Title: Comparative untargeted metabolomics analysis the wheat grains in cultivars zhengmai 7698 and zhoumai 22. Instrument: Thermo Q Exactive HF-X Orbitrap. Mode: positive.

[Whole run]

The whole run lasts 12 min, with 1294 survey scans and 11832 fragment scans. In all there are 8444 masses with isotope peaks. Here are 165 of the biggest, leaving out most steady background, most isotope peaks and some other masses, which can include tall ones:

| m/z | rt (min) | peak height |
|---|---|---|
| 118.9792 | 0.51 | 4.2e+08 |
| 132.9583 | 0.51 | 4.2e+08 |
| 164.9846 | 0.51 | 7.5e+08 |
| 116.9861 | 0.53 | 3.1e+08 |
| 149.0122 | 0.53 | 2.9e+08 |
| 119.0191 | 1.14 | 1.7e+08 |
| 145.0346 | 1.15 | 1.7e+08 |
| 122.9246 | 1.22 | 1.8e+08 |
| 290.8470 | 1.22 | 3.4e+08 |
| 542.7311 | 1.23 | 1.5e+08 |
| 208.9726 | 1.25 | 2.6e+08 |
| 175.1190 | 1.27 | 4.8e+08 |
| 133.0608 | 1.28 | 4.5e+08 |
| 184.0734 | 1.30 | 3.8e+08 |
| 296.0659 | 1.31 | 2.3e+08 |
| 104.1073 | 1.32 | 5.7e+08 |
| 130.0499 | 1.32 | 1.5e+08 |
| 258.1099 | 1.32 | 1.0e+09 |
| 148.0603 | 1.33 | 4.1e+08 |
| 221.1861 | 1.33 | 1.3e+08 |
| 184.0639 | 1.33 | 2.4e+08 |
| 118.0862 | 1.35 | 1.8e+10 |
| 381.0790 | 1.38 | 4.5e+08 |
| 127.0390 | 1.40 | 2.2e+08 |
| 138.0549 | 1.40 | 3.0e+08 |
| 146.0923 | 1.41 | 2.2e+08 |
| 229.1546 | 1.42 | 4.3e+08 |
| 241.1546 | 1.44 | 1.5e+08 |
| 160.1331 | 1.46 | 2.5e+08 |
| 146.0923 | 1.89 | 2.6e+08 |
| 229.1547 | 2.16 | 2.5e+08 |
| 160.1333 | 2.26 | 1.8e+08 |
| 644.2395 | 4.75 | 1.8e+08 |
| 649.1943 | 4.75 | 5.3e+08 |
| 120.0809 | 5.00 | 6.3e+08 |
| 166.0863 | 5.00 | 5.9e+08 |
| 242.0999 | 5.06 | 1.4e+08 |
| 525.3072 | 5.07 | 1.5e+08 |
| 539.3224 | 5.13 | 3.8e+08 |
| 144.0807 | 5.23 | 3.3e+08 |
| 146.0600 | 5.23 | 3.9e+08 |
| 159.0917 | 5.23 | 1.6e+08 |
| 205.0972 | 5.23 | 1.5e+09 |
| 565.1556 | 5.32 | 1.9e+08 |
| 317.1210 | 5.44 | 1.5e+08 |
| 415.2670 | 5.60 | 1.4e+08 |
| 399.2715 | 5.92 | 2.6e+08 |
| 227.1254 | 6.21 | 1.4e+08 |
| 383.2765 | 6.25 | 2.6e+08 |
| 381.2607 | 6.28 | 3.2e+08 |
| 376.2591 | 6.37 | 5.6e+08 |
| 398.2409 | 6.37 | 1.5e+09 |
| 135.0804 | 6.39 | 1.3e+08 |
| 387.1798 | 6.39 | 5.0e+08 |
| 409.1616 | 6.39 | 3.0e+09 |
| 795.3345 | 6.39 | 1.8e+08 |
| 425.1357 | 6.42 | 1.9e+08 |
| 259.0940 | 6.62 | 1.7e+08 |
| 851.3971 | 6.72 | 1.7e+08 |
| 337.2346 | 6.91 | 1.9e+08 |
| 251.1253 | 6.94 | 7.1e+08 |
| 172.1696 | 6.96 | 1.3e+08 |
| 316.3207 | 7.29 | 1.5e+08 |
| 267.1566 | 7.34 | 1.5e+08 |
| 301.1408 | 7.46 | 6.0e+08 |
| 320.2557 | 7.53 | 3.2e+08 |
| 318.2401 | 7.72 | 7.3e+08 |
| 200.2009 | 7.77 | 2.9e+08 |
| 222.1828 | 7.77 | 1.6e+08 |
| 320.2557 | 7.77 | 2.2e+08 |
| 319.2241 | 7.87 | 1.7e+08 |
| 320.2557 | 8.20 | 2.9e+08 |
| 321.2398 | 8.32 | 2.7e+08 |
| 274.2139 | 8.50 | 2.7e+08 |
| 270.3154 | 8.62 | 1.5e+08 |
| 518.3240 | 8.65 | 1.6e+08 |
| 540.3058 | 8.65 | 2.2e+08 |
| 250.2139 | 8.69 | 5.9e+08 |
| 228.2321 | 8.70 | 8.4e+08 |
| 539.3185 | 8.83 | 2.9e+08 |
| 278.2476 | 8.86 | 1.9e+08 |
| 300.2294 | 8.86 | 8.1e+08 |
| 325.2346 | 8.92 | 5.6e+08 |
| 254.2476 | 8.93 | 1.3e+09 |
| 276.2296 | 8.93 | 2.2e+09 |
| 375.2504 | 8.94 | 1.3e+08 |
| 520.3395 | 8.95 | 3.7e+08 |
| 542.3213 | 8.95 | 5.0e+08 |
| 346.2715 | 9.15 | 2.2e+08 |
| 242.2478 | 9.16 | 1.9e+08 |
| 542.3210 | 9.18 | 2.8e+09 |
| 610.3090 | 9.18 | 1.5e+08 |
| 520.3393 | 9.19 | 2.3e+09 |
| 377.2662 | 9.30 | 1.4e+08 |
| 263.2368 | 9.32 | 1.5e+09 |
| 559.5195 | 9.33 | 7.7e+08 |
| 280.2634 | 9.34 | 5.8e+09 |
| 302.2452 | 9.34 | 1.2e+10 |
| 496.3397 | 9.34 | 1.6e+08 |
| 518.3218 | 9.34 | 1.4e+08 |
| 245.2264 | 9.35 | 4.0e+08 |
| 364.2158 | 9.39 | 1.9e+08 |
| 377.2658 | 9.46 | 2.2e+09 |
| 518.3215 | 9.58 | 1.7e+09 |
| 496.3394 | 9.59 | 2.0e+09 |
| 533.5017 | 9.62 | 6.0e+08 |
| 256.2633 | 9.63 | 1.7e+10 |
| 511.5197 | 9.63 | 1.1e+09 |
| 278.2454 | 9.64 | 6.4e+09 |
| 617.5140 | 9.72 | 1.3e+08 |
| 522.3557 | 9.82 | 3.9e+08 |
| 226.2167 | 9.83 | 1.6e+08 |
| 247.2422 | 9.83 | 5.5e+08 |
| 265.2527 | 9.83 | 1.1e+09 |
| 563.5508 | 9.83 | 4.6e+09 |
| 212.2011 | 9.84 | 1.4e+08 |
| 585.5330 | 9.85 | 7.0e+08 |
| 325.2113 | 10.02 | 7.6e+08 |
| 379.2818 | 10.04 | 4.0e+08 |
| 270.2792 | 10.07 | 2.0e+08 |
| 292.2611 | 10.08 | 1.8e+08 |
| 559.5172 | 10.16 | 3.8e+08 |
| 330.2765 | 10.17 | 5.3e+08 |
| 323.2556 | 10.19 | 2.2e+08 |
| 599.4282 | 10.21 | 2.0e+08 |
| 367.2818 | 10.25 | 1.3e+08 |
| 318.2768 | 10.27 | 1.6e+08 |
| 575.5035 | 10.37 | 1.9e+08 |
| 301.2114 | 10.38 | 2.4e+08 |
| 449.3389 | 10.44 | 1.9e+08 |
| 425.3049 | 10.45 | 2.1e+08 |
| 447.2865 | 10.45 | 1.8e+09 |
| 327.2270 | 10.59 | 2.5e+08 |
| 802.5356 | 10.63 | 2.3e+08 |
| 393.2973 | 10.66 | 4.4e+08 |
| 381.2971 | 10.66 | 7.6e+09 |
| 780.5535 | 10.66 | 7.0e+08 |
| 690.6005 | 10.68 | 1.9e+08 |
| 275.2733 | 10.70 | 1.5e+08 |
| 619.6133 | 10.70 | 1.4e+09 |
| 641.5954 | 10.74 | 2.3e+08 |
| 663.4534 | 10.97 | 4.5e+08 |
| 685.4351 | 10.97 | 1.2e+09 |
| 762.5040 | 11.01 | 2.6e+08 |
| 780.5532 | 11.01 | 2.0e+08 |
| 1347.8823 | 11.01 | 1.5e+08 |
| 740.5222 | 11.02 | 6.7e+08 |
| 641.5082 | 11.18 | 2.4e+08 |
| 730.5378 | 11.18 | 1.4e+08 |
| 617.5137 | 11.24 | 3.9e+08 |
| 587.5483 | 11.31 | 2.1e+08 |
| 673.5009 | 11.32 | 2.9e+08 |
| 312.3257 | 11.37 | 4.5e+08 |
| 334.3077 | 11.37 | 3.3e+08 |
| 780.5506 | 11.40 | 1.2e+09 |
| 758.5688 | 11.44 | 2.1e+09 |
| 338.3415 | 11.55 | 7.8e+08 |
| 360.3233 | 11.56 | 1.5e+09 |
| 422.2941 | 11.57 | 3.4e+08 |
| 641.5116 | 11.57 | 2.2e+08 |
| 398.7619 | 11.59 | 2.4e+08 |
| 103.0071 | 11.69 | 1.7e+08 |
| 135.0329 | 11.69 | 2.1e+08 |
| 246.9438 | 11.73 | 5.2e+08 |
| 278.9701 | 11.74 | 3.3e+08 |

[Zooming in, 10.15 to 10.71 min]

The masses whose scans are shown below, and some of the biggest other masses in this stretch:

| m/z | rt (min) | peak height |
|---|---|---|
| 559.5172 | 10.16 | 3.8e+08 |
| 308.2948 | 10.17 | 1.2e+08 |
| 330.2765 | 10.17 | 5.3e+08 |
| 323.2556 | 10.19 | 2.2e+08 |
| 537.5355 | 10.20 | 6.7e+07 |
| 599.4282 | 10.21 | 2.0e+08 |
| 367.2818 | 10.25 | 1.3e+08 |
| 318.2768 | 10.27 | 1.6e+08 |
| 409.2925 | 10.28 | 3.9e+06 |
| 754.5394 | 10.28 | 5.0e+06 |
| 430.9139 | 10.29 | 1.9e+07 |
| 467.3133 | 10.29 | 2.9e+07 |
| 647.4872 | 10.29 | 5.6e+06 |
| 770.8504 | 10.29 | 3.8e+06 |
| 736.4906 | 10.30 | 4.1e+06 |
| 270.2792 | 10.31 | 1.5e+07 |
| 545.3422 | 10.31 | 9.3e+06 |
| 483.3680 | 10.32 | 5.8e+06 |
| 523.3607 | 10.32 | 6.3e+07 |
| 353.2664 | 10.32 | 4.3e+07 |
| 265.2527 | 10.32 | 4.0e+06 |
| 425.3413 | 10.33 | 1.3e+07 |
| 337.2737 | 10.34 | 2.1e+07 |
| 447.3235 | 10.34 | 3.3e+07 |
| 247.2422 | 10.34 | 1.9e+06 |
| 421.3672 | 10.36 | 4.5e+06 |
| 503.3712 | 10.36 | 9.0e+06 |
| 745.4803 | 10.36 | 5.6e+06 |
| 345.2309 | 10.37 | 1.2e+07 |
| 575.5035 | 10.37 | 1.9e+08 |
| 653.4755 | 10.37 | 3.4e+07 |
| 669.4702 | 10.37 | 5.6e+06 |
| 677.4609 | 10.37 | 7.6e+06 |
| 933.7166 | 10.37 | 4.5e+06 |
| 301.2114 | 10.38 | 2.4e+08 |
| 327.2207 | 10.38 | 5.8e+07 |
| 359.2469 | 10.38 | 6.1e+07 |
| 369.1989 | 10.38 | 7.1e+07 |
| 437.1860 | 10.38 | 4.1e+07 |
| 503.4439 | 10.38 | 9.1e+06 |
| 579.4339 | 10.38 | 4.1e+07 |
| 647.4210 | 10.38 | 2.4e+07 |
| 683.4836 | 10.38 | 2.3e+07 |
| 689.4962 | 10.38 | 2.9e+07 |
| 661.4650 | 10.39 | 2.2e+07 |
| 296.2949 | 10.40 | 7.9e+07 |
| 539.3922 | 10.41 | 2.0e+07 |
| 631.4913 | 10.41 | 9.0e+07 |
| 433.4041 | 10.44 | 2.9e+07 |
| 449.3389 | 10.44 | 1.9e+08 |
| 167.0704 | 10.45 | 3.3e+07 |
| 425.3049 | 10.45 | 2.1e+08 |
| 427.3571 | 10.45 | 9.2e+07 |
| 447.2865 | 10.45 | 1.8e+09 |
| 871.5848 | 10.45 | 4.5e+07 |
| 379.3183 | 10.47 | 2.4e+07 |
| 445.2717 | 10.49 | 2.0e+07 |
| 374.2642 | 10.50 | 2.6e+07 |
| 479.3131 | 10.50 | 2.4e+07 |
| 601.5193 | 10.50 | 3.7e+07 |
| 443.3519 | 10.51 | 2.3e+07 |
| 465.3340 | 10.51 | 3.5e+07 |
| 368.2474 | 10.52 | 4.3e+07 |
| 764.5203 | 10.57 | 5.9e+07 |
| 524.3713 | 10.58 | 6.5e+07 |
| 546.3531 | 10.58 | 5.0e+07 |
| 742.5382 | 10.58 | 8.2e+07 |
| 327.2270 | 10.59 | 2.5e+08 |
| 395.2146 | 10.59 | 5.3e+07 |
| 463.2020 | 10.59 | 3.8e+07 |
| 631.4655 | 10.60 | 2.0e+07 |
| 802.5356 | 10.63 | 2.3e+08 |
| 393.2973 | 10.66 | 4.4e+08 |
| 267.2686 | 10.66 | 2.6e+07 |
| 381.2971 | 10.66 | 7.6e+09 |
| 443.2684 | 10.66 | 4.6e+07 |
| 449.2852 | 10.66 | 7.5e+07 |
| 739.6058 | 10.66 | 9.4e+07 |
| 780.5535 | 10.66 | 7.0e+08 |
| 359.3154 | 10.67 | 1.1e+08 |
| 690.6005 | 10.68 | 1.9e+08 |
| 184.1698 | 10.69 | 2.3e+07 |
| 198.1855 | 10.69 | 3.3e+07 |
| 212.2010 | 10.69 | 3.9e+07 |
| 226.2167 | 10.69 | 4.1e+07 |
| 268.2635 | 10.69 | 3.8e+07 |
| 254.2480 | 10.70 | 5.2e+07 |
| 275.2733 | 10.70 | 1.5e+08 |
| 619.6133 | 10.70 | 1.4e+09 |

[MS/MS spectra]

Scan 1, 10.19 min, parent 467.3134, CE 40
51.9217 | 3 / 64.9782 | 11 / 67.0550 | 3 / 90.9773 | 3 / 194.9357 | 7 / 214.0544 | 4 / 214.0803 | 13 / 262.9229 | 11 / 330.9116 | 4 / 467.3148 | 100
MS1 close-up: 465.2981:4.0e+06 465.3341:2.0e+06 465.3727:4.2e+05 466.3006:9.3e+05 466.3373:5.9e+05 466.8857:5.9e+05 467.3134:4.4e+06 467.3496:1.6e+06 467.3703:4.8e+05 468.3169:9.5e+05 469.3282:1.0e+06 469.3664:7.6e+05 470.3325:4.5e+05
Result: Small ions: 67.0550 C5H7+.

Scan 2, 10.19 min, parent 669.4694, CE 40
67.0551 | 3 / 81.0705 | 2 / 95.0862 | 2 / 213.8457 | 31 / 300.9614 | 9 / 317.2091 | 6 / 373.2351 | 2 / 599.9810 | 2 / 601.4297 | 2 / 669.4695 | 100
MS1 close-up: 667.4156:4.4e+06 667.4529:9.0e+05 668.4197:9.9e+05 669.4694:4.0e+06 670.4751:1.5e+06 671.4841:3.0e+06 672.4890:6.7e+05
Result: Ion formula probably C39H66NaO7+. The call may need more than this one scan.

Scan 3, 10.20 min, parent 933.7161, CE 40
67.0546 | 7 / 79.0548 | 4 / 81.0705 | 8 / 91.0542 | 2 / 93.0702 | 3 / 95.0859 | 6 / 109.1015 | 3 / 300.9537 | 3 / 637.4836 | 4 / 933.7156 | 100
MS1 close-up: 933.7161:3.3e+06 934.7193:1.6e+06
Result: Ion formula probably C57H98NaO8+.
Peaks:
67.0546 C5H7+
79.0548 C6H7+
81.0705 C6H9+
91.0542 C7H7+
93.0702 C7H9+
95.0859 C7H11+
109.1015 C8H13+
933.7156 precursor

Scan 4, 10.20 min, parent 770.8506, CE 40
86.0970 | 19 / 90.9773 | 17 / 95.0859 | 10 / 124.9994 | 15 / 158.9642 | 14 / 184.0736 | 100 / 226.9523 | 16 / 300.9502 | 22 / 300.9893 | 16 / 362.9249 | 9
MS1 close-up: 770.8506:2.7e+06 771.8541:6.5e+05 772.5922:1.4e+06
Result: Small ions: 95.0859 C7H11+, 86.0970 C5H12N+.

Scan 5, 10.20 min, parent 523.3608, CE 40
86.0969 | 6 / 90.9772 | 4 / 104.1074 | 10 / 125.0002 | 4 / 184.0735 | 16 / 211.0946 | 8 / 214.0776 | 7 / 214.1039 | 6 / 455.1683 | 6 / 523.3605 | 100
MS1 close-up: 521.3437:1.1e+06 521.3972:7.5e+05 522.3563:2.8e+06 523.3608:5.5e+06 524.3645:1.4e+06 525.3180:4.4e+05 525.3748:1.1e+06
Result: Ion formula C26H53NO7P+; adduct and structure open. (p = 0.94) Class: Glycerophospholipids. What was isolated is the M+1 isotope of that ion.

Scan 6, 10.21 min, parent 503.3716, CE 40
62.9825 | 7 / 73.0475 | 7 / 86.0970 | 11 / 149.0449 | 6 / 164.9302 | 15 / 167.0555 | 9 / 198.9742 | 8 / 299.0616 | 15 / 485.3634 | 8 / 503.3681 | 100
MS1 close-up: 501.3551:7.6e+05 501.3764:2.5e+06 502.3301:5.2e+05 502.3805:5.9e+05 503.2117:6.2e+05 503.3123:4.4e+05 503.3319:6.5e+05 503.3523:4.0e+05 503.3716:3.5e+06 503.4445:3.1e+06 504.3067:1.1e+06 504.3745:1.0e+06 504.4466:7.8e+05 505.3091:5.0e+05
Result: Losses from the precursor: H2O to 485.3634. Small ions: 86.0970 C5H12N+. The spectrum may be mixed.

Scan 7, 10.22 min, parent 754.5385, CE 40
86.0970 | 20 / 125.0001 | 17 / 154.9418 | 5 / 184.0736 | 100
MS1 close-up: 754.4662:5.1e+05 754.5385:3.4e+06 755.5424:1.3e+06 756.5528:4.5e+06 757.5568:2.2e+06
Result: Fragments are those of a phosphatidylcholine. Mass fits PC 34:4, C42H76NO8P, as [M+H]+. Sum composition; the individual chains are not resolved.
Peaks:
86.0970 C5H12N+
125.0001 C2H6O4P+
184.0736 C5H15NO4P+

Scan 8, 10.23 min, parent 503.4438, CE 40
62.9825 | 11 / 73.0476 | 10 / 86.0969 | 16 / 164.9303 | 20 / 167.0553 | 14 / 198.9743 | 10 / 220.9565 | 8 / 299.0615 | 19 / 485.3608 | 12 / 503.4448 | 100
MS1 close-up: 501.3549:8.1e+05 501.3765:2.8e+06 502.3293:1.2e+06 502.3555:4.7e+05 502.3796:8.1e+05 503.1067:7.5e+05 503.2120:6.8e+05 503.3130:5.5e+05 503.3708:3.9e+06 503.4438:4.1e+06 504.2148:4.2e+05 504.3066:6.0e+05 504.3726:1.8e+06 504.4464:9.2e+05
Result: Small ions: 86.0969 C5H12N+. The spectrum may be mixed.

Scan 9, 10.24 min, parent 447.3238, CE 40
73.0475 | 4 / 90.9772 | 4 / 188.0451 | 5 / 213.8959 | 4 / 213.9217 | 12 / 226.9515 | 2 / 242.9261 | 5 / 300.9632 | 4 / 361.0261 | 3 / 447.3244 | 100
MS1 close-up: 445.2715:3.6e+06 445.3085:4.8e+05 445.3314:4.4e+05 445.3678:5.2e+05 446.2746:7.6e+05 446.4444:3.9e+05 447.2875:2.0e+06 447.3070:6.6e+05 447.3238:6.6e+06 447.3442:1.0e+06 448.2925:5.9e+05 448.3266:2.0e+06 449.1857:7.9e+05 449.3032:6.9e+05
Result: Ion formula probably C29H44NaO2+. This ion alone may not settle the call.

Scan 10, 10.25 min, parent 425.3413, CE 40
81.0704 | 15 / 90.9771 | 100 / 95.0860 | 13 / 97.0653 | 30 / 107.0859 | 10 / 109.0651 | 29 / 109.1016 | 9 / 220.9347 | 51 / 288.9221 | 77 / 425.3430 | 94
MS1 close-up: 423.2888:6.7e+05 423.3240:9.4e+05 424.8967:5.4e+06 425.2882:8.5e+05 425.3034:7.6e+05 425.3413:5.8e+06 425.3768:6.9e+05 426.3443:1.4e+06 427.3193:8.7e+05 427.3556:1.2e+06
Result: Ion formula probably C29H45O2+. A better scan would help confirm this. Some main peaks are unassigned, so the spectrum may be mixed. The spectrum may be mixed.

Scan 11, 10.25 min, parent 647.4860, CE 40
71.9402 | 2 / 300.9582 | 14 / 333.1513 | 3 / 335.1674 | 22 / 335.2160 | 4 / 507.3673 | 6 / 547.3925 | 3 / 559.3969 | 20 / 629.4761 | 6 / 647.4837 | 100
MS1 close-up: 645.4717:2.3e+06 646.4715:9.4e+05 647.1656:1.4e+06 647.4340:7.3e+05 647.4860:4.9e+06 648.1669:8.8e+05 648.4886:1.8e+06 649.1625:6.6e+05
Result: Losses from the precursor: H2O to 629.4761.

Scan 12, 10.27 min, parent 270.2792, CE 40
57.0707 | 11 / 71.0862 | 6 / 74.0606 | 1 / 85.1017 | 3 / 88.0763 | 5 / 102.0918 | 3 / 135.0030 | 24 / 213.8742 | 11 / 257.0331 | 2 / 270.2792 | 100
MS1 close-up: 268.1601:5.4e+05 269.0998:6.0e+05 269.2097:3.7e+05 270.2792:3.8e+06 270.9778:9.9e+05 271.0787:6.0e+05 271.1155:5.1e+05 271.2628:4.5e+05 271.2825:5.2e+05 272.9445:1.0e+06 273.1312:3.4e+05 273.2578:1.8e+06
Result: Ion formula probably C17H36NO+.

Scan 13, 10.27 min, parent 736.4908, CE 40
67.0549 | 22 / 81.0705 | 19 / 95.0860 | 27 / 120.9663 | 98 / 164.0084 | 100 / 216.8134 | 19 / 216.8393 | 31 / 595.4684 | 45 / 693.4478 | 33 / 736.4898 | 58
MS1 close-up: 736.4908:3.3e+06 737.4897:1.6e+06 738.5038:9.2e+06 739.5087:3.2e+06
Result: Likely formula C39H72NO8P ([M+Na]+, ion C39H72NNaO8P+). (p = 0.93).
Peaks:
67.0549 C5H7+
81.0705 C6H9+
95.0860 C7H11+
164.0084 C2H8NNaO4P+
693.4478 C37H67NaO8P+
736.4898 precursor

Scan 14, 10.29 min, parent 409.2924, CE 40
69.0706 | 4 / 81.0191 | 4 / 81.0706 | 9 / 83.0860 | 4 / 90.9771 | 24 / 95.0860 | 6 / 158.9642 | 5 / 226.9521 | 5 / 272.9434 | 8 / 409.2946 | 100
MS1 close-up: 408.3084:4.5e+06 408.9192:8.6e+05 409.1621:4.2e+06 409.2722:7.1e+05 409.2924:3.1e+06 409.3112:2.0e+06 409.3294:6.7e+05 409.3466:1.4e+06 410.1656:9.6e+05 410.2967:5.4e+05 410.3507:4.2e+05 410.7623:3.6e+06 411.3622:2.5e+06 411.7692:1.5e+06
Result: Ion formula probably C22H42NaO5+. This ion alone may not settle the call. (p = 0.73) The spectrum may be mixed.
Peaks:
69.0706 C5H9+
81.0706 C6H9+
83.0860 C6H11+
95.0860 C7H11+
409.2946 precursor

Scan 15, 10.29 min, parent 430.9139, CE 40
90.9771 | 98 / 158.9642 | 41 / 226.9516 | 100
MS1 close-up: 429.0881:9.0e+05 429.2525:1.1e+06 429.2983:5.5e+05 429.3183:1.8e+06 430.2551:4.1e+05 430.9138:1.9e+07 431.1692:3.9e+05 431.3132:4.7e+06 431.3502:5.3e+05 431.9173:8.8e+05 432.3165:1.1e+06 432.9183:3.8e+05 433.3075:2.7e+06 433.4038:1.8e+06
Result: Reads as salt cluster ion. (p = 0.80)

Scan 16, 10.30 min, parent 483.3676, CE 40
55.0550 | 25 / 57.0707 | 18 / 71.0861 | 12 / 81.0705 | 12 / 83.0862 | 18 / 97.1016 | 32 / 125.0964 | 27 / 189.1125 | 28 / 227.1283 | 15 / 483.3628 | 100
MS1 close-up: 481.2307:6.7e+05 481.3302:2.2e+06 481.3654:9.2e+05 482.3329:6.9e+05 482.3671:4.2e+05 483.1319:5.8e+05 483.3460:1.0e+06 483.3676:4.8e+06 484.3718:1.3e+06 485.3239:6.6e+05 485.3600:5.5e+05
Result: Ranked ion formulas (unconfirmed): C28H51O6+, score 0.87. Assuming C28H51O6+: peaks explained: 227.1283 C12H19O4+, 189.1125 C9H17O4+, 125.0964 C8H13O+, 97.1016 C7H13+, 83.0862 C6H11+, 81.0705 C6H9+, 71.0861 C5H11+, 57.0707 C4H9+, 55.0550 C4H7+.

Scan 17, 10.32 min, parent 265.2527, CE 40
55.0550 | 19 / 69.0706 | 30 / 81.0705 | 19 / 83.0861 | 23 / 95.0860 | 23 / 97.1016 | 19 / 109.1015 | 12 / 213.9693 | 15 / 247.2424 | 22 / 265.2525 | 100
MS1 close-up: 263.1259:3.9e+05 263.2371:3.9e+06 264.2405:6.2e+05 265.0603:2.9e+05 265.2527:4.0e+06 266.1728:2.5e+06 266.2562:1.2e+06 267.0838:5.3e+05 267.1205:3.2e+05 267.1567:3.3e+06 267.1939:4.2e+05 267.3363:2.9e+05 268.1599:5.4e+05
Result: Ion formula C18H33O+; adduct and structure open. (p = 1.00).
Peaks:
55.0550 C4H7+
69.0706 C5H9+
81.0705 C6H9+
83.0861 C6H11+
95.0860 C7H11+
97.1016 C7H13+
109.1015 C8H13+
247.2424 C18H31+
265.2525 precursor

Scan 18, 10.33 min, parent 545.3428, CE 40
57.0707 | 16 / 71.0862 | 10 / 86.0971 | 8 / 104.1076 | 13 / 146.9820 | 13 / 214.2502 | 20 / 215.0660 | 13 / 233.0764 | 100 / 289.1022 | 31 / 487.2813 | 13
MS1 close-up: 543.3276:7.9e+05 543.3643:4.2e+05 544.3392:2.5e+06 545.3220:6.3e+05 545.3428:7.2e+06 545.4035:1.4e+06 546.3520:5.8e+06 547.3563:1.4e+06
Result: Small ions: 104.1076 C5H14NO+, 86.0971 C5H12N+, 71.0862 C5H11+, 57.0707 C4H9+.

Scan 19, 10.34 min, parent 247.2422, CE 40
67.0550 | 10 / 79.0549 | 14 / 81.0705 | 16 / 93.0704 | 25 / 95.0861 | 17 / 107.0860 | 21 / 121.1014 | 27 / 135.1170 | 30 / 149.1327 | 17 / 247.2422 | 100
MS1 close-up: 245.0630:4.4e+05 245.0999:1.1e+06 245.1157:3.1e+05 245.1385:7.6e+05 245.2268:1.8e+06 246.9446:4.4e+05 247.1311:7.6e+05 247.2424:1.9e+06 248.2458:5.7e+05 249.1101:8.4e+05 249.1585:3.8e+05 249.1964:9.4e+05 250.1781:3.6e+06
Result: Ion formula C18H31+; adduct and structure open. (p = 1.00).
Peaks:
67.0550 C5H7+
79.0549 C6H7+
81.0705 C6H9+
93.0704 C7H9+
95.0861 C7H11+
107.0860 C8H11+
121.1014 C9H13+
135.1170 C10H15+
149.1327 C11H17+
247.2422 precursor

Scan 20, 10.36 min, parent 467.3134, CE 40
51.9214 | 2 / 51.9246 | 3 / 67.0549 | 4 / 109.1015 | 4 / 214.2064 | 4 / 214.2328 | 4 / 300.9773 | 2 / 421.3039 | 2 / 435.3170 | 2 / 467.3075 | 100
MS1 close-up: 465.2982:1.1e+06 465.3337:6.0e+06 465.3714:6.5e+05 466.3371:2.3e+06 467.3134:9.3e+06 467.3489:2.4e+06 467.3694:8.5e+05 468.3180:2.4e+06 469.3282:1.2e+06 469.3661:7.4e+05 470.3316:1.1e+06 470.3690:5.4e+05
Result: Small ions: 109.1015 C8H13+, 67.0549 C5H7+.

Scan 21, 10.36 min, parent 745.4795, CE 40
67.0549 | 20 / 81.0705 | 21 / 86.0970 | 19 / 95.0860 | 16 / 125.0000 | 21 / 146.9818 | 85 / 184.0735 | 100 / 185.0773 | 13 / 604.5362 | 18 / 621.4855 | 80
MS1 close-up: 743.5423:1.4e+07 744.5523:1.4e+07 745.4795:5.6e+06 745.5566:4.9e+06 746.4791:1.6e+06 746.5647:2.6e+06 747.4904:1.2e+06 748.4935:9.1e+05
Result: Small ions: 95.0860 C7H11+, 86.0970 C5H12N+, 81.0705 C6H9+, 67.0549 C5H7+.

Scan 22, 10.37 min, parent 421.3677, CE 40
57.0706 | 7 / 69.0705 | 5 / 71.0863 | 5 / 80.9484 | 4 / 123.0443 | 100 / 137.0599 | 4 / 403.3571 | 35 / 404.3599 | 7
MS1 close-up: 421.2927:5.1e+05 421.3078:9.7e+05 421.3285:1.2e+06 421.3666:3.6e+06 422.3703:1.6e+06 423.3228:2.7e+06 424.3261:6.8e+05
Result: Likely formula C27H48O3 ([M+H]+, ion C27H49O3+). (p = 0.71).
Peaks:
57.0706 C4H9+
69.0705 C5H9+
71.0863 C5H11+
123.0443 C7H7O2+
137.0599 C8H9O2+
403.3571 C27H47O2+
Chance of each structure for C27H48O3 [M+H]+:
(2,4-didecoxyphenyl)methanol, CCCCCCCCCCOc1ccc(CO)c(OCCCCCCCCCC)c1 (0.10)
5-(2-hydroxyhenicosyl)benzene-1,3-diol, CCCCCCCCCCCCCCCCCCCC(O)Cc1cc(O)cc(O)c1 (in silico) (0.04)
something else (0.86)

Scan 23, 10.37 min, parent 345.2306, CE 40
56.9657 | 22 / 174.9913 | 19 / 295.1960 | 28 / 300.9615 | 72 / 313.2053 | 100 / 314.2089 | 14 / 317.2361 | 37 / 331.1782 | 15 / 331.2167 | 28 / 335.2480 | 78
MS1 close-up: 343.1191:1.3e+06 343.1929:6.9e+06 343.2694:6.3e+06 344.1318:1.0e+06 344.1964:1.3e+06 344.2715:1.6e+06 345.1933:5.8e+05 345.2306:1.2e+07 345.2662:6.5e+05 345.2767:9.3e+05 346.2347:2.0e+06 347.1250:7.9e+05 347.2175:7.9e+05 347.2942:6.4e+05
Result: Losses from the precursor: CO to 317.2361, CH4O to 313.2053.

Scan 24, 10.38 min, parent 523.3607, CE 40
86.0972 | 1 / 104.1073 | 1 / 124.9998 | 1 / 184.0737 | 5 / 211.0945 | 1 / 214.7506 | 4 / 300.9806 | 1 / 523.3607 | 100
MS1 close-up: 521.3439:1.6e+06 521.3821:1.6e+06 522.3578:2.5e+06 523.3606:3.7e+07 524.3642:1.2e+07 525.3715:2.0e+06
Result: Ion formula probably C26H53NO7P+. What was isolated is the M+1 isotope of that ion. (p = 0.59)

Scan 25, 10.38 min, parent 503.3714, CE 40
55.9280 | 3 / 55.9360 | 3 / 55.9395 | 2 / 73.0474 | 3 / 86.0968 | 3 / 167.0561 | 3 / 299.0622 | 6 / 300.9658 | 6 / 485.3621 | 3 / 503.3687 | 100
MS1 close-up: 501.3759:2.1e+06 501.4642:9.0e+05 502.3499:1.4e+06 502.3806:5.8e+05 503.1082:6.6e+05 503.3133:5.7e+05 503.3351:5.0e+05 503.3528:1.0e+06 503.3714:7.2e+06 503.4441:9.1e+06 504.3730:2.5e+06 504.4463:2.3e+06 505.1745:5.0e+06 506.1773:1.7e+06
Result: Losses from the precursor: H2O to 485.3621. Small ions: 86.0968 C5H12N+. Possible markers: 86.0968 (leucine or isoleucine immonium). The spectrum may be mixed.

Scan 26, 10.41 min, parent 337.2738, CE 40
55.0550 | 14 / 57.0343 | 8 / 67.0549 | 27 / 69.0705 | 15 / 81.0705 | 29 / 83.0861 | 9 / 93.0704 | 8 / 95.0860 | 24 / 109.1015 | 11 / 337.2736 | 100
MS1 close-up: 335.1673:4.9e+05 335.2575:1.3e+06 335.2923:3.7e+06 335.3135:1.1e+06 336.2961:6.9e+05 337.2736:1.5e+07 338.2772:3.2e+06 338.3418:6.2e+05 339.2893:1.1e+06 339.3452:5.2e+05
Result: Ion formula C21H37O3+; adduct and structure open. (p = 1.00).
Peaks:
55.0550 C4H7+
57.0343 C3H5O+
67.0549 C5H7+
69.0705 C5H9+
81.0705 C6H9+
83.0861 C6H11+
93.0704 C7H9+
95.0860 C7H11+
109.1015 C8H13+
337.2736 precursor

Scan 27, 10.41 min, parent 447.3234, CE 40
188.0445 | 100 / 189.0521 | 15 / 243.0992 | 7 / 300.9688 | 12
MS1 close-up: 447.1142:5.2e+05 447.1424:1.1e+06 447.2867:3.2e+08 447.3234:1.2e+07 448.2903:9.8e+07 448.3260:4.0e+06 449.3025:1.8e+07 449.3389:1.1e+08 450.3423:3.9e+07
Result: Ion formula probably C29H44NaO2+. This ion alone may not settle the call. The spectrum may be mixed.

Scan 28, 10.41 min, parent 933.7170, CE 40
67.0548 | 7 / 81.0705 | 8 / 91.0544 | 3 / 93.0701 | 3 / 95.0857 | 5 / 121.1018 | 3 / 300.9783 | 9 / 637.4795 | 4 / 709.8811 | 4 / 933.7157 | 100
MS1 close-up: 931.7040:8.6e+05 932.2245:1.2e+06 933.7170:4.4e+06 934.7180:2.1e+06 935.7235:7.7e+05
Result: Ion formula probably C57H98NaO8+. This ion alone may not settle the call. (p = 0.66).
Peaks:
67.0548 C5H7+
81.0705 C6H9+
91.0544 C7H7+
93.0701 C7H9+
95.0857 C7H11+
121.1018 C9H13+
637.4795 C39H66NaO5+
933.7157 precursor

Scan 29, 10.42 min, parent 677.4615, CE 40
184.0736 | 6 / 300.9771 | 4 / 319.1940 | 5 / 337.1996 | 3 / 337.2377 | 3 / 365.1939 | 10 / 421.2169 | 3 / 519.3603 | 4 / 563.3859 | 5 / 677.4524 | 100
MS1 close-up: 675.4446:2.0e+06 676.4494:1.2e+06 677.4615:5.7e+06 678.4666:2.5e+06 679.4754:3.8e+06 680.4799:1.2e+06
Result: No confident match or formula.

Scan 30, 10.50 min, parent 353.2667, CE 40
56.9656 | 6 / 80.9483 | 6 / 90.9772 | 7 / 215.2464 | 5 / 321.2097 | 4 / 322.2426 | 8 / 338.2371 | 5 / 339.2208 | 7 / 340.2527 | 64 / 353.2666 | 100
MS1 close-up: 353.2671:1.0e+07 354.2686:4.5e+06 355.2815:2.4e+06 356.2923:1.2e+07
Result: Ion formula probably C19H38NaO4+. A better scan would help confirm this.

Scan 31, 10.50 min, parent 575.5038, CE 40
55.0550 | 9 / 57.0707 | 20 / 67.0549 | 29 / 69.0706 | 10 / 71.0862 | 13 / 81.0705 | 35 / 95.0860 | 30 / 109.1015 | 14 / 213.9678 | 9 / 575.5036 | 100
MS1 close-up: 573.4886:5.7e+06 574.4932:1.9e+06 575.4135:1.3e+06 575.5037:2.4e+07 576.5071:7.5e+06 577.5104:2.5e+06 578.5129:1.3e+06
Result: Likely formula C37H68O5 ([M+H-H2O]+, ion C37H67O4+). (p = 0.94). Class: Glycerolipids.
Peaks:
55.0550 C4H7+
57.0707 C4H9+
67.0549 C5H7+
69.0706 C5H9+
71.0862 C5H11+
81.0705 C6H9+
95.0860 C7H11+
109.1015 C8H13+
575.5036 precursor

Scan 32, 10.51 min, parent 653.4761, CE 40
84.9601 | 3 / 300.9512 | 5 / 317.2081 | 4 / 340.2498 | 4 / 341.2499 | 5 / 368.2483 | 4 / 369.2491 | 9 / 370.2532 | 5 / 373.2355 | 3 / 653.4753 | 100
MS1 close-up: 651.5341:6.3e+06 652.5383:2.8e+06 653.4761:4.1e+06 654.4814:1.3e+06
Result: Ion formula probably C39H66NaO6+. A better scan would help confirm this.

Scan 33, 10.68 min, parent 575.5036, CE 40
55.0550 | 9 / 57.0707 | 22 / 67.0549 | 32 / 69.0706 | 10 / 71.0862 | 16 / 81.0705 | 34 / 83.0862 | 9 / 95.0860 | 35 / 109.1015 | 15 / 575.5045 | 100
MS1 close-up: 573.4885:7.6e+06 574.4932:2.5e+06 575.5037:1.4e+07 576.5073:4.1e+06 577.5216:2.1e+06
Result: Ion formula C37H67O4+; adduct and structure open. (p = 1.00). Class: Glycerolipids.
Peaks:
55.0550 C4H7+
57.0707 C4H9+
67.0549 C5H7+
69.0706 C5H9+
71.0862 C5H11+
81.0705 C6H9+
83.0862 C6H11+
95.0860 C7H11+
109.1015 C8H13+
575.5045 precursor

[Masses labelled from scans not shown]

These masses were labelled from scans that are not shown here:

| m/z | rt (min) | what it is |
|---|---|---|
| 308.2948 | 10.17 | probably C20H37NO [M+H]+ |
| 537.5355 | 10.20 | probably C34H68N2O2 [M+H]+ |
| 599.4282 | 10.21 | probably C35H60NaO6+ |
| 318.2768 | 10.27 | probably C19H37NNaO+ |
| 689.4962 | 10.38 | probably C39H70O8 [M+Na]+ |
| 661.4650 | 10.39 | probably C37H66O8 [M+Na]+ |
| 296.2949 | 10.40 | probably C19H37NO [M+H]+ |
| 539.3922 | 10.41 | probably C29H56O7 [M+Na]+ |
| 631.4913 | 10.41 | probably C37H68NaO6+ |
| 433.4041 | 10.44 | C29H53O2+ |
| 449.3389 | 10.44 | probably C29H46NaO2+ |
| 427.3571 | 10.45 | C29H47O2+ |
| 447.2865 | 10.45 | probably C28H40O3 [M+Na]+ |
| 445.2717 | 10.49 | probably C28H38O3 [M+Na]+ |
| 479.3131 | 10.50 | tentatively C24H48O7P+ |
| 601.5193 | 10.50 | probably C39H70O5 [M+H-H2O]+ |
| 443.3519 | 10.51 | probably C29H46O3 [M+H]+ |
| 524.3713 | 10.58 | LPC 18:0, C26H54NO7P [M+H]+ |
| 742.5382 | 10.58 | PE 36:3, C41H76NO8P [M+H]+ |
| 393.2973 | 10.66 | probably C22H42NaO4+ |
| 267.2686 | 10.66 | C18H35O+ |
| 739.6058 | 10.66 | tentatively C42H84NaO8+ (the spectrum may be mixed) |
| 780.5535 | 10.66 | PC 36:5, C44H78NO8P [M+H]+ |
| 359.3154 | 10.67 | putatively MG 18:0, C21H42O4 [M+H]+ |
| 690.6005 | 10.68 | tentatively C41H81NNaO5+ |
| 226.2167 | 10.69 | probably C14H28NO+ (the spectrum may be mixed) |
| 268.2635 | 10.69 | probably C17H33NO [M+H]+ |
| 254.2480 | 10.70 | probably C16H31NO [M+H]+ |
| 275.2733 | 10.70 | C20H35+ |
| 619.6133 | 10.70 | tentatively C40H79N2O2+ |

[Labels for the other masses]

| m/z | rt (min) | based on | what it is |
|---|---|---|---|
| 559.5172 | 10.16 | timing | probably [M+Na]+ of the molecule that gives 537.5355 (C34H68N2O2) |
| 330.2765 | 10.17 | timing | probably [M+Na]+ of the molecule that gives 308.2948 (C20H37NO) |
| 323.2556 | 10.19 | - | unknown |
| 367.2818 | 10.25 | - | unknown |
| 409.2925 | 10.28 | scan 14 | tentatively C22H42NaO5+ (the spectrum may be mixed) |
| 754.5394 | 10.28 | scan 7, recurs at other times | PC 34:4, C42H76NO8P [M+H]+ (perhaps background, or a peak's tail) |
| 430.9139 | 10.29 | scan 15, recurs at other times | probably a salt cluster ion (perhaps background, or a peak's tail) |
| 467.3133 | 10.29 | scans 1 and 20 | unknown |
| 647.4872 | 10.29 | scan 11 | unknown |
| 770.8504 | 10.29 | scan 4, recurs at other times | unknown (perhaps background, or a peak's tail) |
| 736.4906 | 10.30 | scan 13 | probably C39H72NO8P [M+Na]+ |
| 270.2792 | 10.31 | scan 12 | tentatively C17H36NO+ |
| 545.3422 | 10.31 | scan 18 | unknown |
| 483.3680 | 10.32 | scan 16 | unknown |
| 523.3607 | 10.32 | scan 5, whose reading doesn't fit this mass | unknown |
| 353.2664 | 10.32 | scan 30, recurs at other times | tentatively C19H38NaO4+ (perhaps background, or a peak's tail) |
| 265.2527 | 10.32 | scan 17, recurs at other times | C18H33O+ (perhaps background, or a peak's tail) |
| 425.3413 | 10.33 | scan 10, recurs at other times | tentatively C29H45O2+ (the spectrum may be mixed) (perhaps background, or a peak's tail) |
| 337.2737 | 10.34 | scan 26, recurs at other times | C21H37O3+ (perhaps background, or a peak's tail) |
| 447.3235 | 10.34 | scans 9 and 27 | tentatively C29H44NaO2+ |
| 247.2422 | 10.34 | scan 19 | C18H31+ |
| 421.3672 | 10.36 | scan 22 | probably C27H48O3 [M+H]+ |
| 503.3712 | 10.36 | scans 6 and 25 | unknown |
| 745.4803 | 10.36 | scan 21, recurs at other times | unknown (perhaps background, or a peak's tail) |
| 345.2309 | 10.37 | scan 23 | unknown |
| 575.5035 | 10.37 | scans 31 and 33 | probably C37H68O5 [M+H-H2O]+ |
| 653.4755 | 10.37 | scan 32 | tentatively C39H66NaO6+ |
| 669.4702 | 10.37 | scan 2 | tentatively C39H66NaO7+ |
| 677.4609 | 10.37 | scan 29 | unknown |
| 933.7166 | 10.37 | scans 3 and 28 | tentatively C57H98NaO8+ |
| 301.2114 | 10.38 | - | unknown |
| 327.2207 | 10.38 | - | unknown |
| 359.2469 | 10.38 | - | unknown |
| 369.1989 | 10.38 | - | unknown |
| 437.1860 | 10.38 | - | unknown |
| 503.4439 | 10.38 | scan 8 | unknown |
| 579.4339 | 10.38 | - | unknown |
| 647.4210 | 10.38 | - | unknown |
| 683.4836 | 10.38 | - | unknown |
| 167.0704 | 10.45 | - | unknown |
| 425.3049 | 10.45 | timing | probably [M+H]+ of the molecule that gives 447.2865 (C28H40O3) |
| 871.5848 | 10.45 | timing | probably [2M+Na]+ of the molecule that gives 447.2865 (C28H40O3) |
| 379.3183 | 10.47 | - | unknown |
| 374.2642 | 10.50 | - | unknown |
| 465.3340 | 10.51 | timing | probably [M+Na]+ of the molecule that gives 443.3519 (C29H46O3) |
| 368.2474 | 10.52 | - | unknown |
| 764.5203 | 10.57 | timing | probably [M+Na]+ of the molecule that gives 742.5382 (PE 36:3) |
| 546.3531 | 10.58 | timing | probably [M+Na]+ of the molecule that gives 524.3713 (LPC 18:0) |
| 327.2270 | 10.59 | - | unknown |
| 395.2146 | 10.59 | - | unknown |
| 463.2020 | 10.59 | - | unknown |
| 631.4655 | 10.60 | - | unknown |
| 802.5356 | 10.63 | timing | probably [M+Na]+ of the molecule that gives 780.5535 (PC 36:5) |
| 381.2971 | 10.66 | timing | probably [M+Na]+ of the molecule that gives 359.3154 (putatively MG 18:0) |
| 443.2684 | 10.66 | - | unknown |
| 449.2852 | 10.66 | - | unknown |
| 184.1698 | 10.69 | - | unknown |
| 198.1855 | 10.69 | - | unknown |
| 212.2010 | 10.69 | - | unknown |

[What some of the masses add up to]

- At 10.17 min, 2 masses probably come from one molecule, C20H37NO: 308.2948 [M+H]+ and 330.2765 [M+Na]+.
- At 10.20 min, 2 masses probably come from one molecule, C34H68N2O2: 537.5355 [M+H]+ and 559.5172 [M+Na]+.
- At 10.45 min, 3 masses probably come from one molecule, C28H40O3: 447.2865 [M+Na]+, 425.3049 [M+H]+ and 871.5848 [2M+Na]+.
- At 10.51 min, 2 masses probably come from one molecule, C29H46O3: 443.3519 [M+H]+ and 465.3340 [M+Na]+.
- At 10.58 min, 2 masses probably come from one molecule, PE 36:3 (C41H76NO8P): 742.5382 [M+H]+ and 764.5203 [M+Na]+.
- At 10.58 min, 2 masses probably come from one molecule, LPC 18:0 (C26H54NO7P): 524.3713 [M+H]+ and 546.3531 [M+Na]+.
- At 10.66 min, 2 masses probably come from one molecule, PC 36:5 (C44H78NO8P): 780.5535 [M+H]+ and 802.5356 [M+Na]+.
- At 10.67 min, 2 masses probably come from one molecule, putatively MG 18:0 (C21H42O4): 359.3154 [M+H]+ and 381.2971 [M+Na]+.